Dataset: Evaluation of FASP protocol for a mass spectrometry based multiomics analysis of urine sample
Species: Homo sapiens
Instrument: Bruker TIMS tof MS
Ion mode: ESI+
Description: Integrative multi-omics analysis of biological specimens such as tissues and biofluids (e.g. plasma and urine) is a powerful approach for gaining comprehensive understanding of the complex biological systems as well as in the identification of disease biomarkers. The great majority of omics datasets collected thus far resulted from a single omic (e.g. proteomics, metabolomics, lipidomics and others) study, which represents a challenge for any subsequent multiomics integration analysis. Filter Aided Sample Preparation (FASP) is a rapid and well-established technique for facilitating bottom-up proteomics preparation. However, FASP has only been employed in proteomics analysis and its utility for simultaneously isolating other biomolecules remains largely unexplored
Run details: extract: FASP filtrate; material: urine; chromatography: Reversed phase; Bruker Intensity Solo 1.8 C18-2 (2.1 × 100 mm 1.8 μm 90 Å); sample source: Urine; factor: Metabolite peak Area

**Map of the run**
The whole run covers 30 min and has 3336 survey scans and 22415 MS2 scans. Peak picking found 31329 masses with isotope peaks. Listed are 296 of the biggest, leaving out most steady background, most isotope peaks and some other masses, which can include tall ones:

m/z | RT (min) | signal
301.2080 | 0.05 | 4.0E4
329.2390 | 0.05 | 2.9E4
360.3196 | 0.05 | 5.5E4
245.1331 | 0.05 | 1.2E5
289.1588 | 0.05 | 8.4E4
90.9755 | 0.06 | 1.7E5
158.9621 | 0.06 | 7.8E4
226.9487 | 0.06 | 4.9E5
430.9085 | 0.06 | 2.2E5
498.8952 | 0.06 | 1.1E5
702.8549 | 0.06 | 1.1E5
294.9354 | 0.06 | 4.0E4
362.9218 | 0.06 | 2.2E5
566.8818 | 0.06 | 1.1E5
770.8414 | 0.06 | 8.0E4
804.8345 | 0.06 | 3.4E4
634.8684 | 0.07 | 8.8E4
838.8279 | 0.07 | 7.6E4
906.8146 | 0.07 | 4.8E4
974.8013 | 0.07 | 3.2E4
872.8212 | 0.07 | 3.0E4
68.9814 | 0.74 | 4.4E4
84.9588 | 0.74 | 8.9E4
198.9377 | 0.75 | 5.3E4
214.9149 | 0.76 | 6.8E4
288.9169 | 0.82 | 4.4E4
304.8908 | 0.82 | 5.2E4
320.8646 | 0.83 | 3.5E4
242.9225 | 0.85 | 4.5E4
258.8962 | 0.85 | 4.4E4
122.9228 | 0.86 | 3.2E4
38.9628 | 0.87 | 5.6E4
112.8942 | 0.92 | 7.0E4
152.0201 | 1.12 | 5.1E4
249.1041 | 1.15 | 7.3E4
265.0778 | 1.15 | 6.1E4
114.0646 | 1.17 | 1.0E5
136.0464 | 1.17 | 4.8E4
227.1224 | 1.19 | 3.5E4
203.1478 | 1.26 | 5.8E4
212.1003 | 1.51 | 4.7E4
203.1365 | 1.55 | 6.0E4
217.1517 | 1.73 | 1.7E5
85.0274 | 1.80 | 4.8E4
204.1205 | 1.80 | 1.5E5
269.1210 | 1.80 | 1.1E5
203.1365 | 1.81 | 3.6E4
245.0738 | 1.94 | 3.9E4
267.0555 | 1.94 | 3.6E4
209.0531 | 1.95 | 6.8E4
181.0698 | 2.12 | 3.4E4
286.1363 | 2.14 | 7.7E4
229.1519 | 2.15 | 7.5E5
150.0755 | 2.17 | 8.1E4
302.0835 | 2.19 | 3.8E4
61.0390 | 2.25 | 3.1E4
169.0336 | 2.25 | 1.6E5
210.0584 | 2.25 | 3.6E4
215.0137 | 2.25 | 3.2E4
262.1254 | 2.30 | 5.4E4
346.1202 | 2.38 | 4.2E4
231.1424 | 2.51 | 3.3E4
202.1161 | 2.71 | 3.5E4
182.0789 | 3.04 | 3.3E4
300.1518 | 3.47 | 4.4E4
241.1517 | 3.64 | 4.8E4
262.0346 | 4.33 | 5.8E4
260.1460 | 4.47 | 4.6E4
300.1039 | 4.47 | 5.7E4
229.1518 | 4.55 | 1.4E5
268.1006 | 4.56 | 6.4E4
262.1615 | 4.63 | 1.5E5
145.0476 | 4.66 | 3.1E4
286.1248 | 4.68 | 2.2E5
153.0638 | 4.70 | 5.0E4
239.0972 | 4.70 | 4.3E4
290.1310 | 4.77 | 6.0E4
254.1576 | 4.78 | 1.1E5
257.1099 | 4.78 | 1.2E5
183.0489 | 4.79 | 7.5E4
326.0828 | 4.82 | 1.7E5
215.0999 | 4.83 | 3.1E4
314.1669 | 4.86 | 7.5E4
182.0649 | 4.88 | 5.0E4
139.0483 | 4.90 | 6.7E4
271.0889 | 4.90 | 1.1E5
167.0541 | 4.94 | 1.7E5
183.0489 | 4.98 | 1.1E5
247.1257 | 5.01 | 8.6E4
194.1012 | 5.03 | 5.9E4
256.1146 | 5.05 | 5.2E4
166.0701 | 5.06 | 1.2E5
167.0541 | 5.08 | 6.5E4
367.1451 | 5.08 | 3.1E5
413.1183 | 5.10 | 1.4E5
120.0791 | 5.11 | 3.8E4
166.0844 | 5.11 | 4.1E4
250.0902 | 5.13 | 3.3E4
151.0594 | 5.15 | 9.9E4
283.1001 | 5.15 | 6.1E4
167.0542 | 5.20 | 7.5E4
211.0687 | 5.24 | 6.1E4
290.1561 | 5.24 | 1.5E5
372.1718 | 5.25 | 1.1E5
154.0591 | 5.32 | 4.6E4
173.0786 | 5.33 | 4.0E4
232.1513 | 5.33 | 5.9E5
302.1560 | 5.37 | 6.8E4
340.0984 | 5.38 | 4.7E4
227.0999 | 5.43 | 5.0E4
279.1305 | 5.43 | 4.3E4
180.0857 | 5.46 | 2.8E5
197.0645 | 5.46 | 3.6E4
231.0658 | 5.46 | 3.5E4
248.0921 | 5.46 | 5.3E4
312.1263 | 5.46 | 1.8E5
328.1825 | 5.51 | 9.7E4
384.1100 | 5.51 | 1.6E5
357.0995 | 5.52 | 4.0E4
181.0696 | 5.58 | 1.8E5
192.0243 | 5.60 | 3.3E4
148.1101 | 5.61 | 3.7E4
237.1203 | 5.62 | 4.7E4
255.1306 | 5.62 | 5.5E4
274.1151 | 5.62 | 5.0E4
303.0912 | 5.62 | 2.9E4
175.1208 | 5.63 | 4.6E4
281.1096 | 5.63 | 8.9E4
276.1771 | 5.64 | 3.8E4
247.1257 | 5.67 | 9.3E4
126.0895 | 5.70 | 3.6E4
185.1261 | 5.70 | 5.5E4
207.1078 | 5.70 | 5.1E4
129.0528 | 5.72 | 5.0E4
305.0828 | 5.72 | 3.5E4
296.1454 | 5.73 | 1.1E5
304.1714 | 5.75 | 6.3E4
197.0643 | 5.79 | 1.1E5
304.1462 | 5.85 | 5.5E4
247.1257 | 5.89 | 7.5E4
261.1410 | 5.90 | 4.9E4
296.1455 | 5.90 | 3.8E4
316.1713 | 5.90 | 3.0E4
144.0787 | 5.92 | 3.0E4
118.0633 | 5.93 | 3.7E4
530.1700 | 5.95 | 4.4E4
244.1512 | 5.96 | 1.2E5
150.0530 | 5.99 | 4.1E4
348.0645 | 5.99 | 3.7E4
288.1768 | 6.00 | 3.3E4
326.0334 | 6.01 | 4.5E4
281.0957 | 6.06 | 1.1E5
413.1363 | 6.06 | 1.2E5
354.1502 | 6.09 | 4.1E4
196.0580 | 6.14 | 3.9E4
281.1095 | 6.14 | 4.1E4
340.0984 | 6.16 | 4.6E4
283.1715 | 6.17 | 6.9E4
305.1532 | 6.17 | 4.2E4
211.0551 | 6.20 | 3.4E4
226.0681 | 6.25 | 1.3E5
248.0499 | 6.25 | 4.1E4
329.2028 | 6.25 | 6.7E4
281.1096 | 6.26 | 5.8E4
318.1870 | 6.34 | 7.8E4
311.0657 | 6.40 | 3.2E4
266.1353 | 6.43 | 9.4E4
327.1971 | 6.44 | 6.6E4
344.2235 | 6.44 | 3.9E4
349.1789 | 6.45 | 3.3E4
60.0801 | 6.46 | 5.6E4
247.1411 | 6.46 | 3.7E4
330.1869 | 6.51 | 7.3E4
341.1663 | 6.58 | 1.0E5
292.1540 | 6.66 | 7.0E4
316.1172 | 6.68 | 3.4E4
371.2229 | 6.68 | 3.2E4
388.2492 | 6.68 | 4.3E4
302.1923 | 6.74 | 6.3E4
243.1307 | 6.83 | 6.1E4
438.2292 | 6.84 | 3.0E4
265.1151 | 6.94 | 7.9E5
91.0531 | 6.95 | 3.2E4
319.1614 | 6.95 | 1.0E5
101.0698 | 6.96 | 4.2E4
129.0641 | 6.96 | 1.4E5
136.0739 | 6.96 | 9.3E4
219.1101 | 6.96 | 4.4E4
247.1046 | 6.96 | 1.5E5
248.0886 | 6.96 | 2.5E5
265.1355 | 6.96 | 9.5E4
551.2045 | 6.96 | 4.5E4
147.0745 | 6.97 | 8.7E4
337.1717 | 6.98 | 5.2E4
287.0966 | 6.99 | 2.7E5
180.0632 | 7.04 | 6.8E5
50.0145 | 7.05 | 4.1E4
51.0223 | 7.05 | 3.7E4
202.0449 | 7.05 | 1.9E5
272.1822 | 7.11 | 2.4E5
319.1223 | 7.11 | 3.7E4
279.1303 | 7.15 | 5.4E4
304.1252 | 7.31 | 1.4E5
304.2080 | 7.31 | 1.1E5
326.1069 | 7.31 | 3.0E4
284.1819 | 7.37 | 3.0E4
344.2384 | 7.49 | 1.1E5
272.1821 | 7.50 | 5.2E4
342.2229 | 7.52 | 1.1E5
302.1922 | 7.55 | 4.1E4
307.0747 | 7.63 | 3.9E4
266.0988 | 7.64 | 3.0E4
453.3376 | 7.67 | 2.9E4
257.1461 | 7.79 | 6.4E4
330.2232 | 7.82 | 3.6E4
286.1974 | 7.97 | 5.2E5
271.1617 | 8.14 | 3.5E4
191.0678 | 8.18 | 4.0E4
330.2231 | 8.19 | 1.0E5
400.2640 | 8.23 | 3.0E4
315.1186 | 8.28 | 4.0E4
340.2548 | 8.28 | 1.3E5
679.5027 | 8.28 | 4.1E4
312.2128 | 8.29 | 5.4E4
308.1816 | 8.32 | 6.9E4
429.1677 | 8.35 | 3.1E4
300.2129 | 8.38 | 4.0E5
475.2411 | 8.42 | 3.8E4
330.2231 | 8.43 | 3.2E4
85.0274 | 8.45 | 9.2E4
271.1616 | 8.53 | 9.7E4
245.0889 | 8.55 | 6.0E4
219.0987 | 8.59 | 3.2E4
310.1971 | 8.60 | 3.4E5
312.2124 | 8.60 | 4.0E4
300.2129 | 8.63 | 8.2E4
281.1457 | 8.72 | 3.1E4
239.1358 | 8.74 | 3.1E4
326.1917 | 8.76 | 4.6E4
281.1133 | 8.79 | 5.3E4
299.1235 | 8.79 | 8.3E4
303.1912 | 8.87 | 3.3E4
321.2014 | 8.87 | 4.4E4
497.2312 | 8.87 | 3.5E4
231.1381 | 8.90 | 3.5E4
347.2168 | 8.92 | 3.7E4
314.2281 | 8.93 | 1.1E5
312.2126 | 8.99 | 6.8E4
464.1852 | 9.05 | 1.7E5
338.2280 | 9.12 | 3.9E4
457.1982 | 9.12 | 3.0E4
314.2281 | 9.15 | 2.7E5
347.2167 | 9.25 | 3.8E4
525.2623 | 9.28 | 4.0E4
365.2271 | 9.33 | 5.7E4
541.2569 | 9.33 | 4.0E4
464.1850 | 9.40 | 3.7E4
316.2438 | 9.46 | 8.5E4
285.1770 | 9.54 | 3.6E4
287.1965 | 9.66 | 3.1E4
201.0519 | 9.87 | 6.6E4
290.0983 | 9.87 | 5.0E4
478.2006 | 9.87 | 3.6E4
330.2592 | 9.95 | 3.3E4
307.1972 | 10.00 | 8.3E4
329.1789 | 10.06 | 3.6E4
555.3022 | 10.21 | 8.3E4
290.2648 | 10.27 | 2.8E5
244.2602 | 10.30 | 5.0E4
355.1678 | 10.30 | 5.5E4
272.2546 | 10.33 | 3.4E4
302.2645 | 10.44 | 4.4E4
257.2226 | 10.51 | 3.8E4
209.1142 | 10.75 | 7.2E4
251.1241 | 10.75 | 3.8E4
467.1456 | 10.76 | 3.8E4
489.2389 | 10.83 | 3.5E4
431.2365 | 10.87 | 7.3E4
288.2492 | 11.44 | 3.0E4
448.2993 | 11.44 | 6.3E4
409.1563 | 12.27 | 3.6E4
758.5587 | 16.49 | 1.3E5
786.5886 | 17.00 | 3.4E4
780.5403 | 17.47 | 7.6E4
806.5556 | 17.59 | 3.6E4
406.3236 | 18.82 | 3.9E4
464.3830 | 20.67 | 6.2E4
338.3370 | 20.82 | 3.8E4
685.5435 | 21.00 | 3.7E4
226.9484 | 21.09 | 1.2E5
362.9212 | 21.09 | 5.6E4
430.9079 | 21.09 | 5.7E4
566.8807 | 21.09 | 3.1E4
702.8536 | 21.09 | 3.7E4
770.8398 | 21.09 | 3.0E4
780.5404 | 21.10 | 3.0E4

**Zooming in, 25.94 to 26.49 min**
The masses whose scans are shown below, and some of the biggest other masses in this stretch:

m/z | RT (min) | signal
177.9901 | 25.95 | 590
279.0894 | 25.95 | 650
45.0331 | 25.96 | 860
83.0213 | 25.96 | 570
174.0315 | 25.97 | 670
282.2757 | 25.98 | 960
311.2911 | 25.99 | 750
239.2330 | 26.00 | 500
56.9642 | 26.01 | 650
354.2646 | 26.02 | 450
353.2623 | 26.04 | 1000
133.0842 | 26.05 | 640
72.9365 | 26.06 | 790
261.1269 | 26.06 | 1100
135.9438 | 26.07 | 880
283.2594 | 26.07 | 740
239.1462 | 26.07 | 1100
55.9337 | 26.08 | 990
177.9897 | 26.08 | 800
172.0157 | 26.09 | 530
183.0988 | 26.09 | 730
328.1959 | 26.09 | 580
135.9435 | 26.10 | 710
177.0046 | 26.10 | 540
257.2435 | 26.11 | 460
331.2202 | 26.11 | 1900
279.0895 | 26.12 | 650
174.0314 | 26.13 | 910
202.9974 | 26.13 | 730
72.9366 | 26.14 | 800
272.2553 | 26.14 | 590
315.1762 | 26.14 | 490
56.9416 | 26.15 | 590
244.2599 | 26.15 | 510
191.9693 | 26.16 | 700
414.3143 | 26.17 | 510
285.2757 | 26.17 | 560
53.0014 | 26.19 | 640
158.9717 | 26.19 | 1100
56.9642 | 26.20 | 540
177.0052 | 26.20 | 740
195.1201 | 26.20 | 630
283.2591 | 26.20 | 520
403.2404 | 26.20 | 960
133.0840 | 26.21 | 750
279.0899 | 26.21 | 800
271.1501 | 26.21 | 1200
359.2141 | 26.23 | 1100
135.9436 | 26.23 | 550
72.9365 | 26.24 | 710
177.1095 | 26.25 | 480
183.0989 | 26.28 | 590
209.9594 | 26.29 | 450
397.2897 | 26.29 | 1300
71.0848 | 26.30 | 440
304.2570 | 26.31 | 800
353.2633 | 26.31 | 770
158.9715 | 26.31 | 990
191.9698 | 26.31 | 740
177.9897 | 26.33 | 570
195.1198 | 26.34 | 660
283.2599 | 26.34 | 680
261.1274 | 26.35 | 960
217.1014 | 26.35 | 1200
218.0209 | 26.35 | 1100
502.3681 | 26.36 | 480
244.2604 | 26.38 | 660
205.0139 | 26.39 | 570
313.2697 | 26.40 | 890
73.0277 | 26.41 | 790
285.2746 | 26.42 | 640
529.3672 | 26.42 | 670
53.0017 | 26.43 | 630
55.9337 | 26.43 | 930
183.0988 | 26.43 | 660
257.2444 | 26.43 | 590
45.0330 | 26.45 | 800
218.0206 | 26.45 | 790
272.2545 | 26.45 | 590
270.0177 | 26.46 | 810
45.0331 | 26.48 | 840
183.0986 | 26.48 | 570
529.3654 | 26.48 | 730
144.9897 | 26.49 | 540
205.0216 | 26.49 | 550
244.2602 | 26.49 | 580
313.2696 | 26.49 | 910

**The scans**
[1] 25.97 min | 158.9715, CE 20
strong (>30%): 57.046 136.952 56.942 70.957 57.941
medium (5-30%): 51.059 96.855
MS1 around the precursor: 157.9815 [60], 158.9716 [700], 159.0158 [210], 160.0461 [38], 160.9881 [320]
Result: Reads as inorganic or metal-containing ion.

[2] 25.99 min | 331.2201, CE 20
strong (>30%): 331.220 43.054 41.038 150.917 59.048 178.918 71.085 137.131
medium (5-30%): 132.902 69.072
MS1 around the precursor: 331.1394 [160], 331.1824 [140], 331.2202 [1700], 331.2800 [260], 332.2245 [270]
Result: Fragments with one fitting formula: 71.085 C5H11+, 59.048 C3H7O+, 43.054 C3H7+, 41.038 C3H5+.

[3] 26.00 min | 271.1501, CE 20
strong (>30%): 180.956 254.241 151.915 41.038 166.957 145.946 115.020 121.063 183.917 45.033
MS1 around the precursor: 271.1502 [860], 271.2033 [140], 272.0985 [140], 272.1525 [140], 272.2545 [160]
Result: Fragments with one fitting formula: 45.033 C2H5O+, 41.038 C3H5+.

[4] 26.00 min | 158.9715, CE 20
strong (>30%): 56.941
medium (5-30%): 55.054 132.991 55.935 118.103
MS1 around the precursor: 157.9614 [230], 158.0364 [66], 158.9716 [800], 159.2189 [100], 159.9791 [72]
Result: Reads as inorganic or metal-containing ion. A better scan would help confirm this.

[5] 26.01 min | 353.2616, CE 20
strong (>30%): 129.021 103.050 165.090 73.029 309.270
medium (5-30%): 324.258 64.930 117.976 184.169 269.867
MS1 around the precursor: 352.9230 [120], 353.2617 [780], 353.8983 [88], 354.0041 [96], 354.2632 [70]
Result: Losses from the precursor: CO2 to 309.270. Fragments with one fitting formula: 73.029 C3H5O2+.

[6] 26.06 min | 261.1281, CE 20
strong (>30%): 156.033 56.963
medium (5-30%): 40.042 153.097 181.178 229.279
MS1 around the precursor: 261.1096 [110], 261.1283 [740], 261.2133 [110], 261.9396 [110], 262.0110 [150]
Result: Best ion formula, uncertain: C10H22NaO6+. Another ion of the same compound would help confirm this. Much of the strong signal is not assigned to this ion.

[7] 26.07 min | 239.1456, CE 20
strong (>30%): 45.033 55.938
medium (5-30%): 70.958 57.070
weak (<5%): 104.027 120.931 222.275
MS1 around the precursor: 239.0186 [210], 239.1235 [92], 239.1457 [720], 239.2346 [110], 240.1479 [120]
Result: C10H23O6+; most likely C10H22O6 as [M+H]+. No structure assigned. A better scan would help confirm this.
Candidates for C10H22O6 [M+H]+, with the chance of each:
  0.27 pentaethylene glycol, OCCOCCOCCOCCOCCO
  0.73 not listed
Fragment ions:
  57.070 C4H9+ loss of C6H14O6
  45.033 C2H5O+ loss of C8H18O5

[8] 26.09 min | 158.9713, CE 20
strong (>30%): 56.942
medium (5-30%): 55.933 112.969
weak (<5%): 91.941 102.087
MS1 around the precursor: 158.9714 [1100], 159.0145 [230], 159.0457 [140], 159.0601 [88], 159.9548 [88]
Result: Reads as inorganic or metal-containing ion.

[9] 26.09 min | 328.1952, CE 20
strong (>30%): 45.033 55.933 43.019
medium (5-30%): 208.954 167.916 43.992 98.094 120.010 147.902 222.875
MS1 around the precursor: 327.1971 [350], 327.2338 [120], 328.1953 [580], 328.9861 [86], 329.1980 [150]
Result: Fragments with one fitting formula: 98.094 C6H12N+, 45.033 C2H5O+, 43.019 C2H3O+.

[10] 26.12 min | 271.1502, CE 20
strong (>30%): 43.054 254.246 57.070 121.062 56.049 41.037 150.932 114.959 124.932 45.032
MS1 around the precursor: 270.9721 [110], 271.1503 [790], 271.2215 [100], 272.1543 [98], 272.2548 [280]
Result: Fragments with one fitting formula: 57.070 C4H9+, 56.049 C3H6N+, 45.032 C2H5O+, 43.054 C3H7+, 41.037 C3H5+.

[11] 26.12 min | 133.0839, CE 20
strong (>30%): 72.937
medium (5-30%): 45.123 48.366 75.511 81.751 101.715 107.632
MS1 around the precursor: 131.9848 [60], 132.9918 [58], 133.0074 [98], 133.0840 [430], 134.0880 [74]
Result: Best ion formula, uncertain: C6H13O3+. A better scan would help confirm this. Much of the strong signal is not assigned to this ion.

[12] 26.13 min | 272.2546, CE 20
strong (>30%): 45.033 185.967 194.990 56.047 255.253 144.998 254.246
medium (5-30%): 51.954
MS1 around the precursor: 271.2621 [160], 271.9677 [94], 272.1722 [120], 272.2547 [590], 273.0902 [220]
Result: Losses from the precursor: H2O to 254.246. Fragments with one fitting formula: 45.033 C2H5O+.

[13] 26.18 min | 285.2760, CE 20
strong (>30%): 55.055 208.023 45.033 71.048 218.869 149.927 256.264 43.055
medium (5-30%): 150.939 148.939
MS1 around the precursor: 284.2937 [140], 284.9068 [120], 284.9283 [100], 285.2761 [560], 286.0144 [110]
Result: Fragments with one fitting formula: 55.055 C4H7+, 45.033 C2H5O+, 43.055 C3H7+.

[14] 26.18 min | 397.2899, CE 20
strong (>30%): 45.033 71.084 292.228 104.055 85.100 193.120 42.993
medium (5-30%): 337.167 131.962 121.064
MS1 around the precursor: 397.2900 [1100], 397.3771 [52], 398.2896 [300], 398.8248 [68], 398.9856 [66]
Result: Fragments with one fitting formula: 85.100 C6H13+, 71.084 C5H11+, 45.033 C2H5O+.

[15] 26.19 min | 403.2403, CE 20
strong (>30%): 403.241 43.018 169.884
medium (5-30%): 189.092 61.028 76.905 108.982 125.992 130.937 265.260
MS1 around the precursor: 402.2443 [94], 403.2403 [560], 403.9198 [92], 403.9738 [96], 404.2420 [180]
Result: Fragments with one fitting formula: 61.028 C2H5O2+, 43.018 C2H3O+.

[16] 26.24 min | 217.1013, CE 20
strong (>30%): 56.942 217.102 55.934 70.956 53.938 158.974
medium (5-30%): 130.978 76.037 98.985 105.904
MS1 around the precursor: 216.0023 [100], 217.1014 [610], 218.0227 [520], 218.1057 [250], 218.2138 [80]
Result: Reads as inorganic or metal-containing ion.

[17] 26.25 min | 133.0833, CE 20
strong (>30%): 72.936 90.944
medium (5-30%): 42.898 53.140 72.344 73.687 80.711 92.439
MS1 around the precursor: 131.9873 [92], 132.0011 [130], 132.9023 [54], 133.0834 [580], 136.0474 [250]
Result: Best ion formula, uncertain: C6H13O3+. A better scan would help confirm this. Much of the strong signal is not assigned to this ion.

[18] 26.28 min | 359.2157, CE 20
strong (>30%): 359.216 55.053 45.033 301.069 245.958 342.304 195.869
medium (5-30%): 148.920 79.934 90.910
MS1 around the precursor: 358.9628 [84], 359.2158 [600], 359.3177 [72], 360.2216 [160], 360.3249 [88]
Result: Fragments with one fitting formula: 55.053 C4H7+, 45.033 C2H5O+.

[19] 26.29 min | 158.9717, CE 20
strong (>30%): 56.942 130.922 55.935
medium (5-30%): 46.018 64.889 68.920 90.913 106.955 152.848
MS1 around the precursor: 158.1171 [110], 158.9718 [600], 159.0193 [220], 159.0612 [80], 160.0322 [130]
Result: Reads as inorganic or metal-containing ion.

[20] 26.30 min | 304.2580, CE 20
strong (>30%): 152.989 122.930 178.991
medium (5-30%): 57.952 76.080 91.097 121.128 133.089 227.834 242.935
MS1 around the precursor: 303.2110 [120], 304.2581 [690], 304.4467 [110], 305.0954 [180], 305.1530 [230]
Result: Best ion formula, uncertain: C18H35NNaO+. Another ion of the same compound would help confirm this. Much of the strong signal is not assigned to this ion.

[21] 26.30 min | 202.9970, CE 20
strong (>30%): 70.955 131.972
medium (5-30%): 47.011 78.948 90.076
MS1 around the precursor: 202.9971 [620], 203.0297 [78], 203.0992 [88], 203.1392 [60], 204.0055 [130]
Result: Reads as inorganic or metal-containing ion.

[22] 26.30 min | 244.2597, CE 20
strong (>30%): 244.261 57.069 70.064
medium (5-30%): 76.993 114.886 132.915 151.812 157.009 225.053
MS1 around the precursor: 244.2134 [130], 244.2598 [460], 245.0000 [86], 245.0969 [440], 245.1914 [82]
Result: Best ion formula, uncertain: C15H34NO+. A better scan would help confirm this. The spectrum may be mixed.
Candidates for C15H33NO [M+H]+, with the chance of each:
  0.31 laurixamine, CCCCCCCCCCCCOCCCN
  0.69 not listed
Fragment ions:
  244.261 precursor
  70.064 C4H8N+
  57.069 C4H9+ loss of C11H25NO

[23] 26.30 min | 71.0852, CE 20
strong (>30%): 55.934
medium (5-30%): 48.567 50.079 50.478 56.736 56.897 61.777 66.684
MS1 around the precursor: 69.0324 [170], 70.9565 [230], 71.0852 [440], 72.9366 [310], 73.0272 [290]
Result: Best ion formula, uncertain: C5H11+. Much of the strong signal is not assigned to this ion.

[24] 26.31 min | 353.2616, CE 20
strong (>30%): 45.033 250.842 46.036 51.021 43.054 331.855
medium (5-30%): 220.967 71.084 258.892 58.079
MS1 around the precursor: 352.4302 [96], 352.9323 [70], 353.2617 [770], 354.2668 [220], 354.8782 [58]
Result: Fragments with one fitting formula: 71.084 C5H11+, 45.033 C2H5O+, 43.054 C3H7+.

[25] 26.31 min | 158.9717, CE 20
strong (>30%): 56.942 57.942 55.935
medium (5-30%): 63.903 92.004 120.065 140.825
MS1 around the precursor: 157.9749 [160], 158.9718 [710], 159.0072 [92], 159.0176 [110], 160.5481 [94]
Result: Reads as iron adduct ion (FeC4H7O3+). A better scan would help confirm this.

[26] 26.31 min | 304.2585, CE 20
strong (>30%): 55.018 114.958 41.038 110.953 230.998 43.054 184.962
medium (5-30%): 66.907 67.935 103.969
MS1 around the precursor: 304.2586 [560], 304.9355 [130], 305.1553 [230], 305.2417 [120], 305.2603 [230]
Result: Best ion formula, uncertain: C18H35NNaO+. Another ion of the same compound would help confirm this. Much of the strong signal is not assigned to this ion.

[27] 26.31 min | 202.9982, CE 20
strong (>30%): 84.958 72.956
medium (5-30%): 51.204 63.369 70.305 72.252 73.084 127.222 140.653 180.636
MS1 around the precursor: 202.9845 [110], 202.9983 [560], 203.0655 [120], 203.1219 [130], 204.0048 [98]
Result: Reads as inorganic or metal-containing ion. A better scan would help confirm this.

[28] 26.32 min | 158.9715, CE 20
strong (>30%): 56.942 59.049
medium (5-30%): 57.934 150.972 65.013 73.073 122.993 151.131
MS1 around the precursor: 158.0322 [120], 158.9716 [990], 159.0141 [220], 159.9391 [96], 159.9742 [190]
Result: Reads as inorganic or metal-containing ion. A better scan would help confirm this.

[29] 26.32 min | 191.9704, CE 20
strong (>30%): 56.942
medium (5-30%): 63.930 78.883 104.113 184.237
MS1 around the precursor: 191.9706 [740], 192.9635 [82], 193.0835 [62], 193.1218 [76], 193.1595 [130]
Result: Reads as inorganic or metal-containing ion.

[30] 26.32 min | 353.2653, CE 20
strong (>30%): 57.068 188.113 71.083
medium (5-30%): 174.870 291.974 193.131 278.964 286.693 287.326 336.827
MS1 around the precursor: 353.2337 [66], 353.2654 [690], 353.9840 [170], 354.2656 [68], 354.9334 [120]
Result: Fragments with one fitting formula: 71.083 C5H11+, 57.068 C4H9+.

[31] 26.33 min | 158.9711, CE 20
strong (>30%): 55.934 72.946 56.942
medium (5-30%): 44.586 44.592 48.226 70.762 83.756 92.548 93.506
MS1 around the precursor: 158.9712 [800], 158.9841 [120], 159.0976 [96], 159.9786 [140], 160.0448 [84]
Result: Reads as inorganic or metal-containing ion.

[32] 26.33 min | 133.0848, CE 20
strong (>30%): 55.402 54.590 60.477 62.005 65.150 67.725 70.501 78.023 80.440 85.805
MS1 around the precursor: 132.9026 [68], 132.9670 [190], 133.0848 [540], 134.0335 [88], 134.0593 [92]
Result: Best ion formula, uncertain: C6H13O3+. Much of the strong signal is not assigned to this ion.

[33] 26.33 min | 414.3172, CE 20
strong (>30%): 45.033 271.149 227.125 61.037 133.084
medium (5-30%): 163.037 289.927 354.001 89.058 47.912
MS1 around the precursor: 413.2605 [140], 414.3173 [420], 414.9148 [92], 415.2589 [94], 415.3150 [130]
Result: Best ion formula, uncertain: C23H44NO5+. Another ion of the same compound would help confirm this. The spectrum may be mixed.
Fragment ions:
  271.149 C14H23O5+ loss of C9H21N
  227.125 C12H19O4+ loss of C11H25NO
  163.037 C9H7O3+
  45.033 C2H5O+

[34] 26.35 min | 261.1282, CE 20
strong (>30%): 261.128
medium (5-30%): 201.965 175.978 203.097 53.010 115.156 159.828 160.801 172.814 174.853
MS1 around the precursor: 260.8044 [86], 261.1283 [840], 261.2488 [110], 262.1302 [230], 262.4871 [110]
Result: The ion is C10H22NaO6+. Another ion of the same compound would help confirm this.

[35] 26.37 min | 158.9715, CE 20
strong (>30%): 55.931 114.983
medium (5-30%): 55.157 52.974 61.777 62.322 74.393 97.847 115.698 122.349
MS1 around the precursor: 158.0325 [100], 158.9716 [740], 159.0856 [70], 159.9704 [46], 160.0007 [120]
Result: Reads as inorganic or metal-containing ion. A better scan would help confirm this.

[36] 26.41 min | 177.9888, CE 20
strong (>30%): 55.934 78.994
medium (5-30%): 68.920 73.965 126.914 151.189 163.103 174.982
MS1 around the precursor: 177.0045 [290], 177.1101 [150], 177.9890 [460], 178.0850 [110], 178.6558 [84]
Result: Reads as inorganic or metal-containing ion.

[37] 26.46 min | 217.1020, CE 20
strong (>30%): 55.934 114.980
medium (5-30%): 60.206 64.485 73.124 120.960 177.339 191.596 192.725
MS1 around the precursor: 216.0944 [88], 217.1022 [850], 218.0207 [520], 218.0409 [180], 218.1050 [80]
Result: Reads as inorganic or metal-containing ion. A better scan would help confirm this.

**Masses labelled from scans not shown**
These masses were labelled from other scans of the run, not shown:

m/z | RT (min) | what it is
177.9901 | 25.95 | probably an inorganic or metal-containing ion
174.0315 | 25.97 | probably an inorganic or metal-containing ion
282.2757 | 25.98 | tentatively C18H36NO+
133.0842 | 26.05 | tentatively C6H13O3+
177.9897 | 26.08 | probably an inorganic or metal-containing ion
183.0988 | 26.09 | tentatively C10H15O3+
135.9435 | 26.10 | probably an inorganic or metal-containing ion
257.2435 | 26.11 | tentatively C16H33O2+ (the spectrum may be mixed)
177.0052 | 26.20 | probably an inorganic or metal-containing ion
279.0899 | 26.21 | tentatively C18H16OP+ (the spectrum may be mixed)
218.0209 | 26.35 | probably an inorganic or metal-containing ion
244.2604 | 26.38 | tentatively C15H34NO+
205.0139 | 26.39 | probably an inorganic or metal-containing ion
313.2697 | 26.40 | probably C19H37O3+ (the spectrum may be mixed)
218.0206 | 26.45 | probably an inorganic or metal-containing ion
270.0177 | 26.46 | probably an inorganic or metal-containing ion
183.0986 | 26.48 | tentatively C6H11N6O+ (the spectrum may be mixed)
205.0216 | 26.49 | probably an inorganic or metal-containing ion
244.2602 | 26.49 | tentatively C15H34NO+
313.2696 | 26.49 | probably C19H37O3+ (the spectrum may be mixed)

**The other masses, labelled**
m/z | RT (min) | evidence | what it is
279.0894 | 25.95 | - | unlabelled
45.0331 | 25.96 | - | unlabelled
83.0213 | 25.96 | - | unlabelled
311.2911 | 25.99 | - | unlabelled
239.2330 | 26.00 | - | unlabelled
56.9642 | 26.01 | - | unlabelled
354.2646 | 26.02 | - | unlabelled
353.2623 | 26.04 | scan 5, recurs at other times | unlabelled (perhaps background, or a peak's tail)
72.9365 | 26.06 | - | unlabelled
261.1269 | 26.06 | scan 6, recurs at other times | tentatively C10H22NaO6+ (the spectrum may be mixed) (perhaps background, or a peak's tail)
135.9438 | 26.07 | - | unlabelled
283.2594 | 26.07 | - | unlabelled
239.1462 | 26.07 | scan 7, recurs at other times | probably C10H22O6 [M+H]+ (perhaps background, or a peak's tail)
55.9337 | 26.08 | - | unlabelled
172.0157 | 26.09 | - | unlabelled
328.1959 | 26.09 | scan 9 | unlabelled
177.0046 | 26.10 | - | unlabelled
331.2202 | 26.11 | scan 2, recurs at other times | unlabelled (perhaps background, or a peak's tail)
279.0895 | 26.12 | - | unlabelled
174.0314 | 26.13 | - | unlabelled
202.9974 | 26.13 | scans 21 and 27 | probably an inorganic or metal-containing ion
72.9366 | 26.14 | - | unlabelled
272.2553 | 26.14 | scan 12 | unlabelled
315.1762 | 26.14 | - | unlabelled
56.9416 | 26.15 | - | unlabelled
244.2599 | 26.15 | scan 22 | tentatively C15H34NO+ (the spectrum may be mixed)
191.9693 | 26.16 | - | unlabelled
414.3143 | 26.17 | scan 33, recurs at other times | tentatively C23H44NO5+ (the spectrum may be mixed) (perhaps background, or a peak's tail)
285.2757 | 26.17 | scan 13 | unlabelled
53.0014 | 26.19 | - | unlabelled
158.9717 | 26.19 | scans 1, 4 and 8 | probably an inorganic or metal-containing ion
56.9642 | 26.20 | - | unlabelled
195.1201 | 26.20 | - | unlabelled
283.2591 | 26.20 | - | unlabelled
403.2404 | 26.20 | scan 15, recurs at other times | unlabelled (perhaps background, or a peak's tail)
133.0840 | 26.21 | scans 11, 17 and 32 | tentatively C6H13O3+ (the spectrum may be mixed)
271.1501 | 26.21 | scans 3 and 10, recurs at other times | unlabelled (perhaps background, or a peak's tail)
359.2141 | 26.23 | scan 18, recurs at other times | unlabelled (perhaps background, or a peak's tail)
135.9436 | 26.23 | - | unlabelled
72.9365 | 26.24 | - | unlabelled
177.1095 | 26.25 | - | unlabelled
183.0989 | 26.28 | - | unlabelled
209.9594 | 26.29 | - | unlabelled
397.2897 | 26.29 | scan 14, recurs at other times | unlabelled (perhaps background, or a peak's tail)
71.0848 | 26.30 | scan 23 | tentatively C5H11+ (the spectrum may be mixed)
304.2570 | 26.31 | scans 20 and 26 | tentatively C18H35NNaO+ (the spectrum may be mixed)
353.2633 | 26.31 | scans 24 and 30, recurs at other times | unlabelled (perhaps background, or a peak's tail)
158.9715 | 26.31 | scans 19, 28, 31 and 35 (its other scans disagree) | probably an inorganic or metal-containing ion
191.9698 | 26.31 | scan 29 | probably an inorganic or metal-containing ion
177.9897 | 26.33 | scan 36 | probably an inorganic or metal-containing ion
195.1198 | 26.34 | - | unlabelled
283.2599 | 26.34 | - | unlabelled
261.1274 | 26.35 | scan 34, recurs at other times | probably C10H22NaO6+ (perhaps background, or a peak's tail)
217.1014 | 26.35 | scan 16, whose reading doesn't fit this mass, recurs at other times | unlabelled (perhaps background, or a peak's tail)
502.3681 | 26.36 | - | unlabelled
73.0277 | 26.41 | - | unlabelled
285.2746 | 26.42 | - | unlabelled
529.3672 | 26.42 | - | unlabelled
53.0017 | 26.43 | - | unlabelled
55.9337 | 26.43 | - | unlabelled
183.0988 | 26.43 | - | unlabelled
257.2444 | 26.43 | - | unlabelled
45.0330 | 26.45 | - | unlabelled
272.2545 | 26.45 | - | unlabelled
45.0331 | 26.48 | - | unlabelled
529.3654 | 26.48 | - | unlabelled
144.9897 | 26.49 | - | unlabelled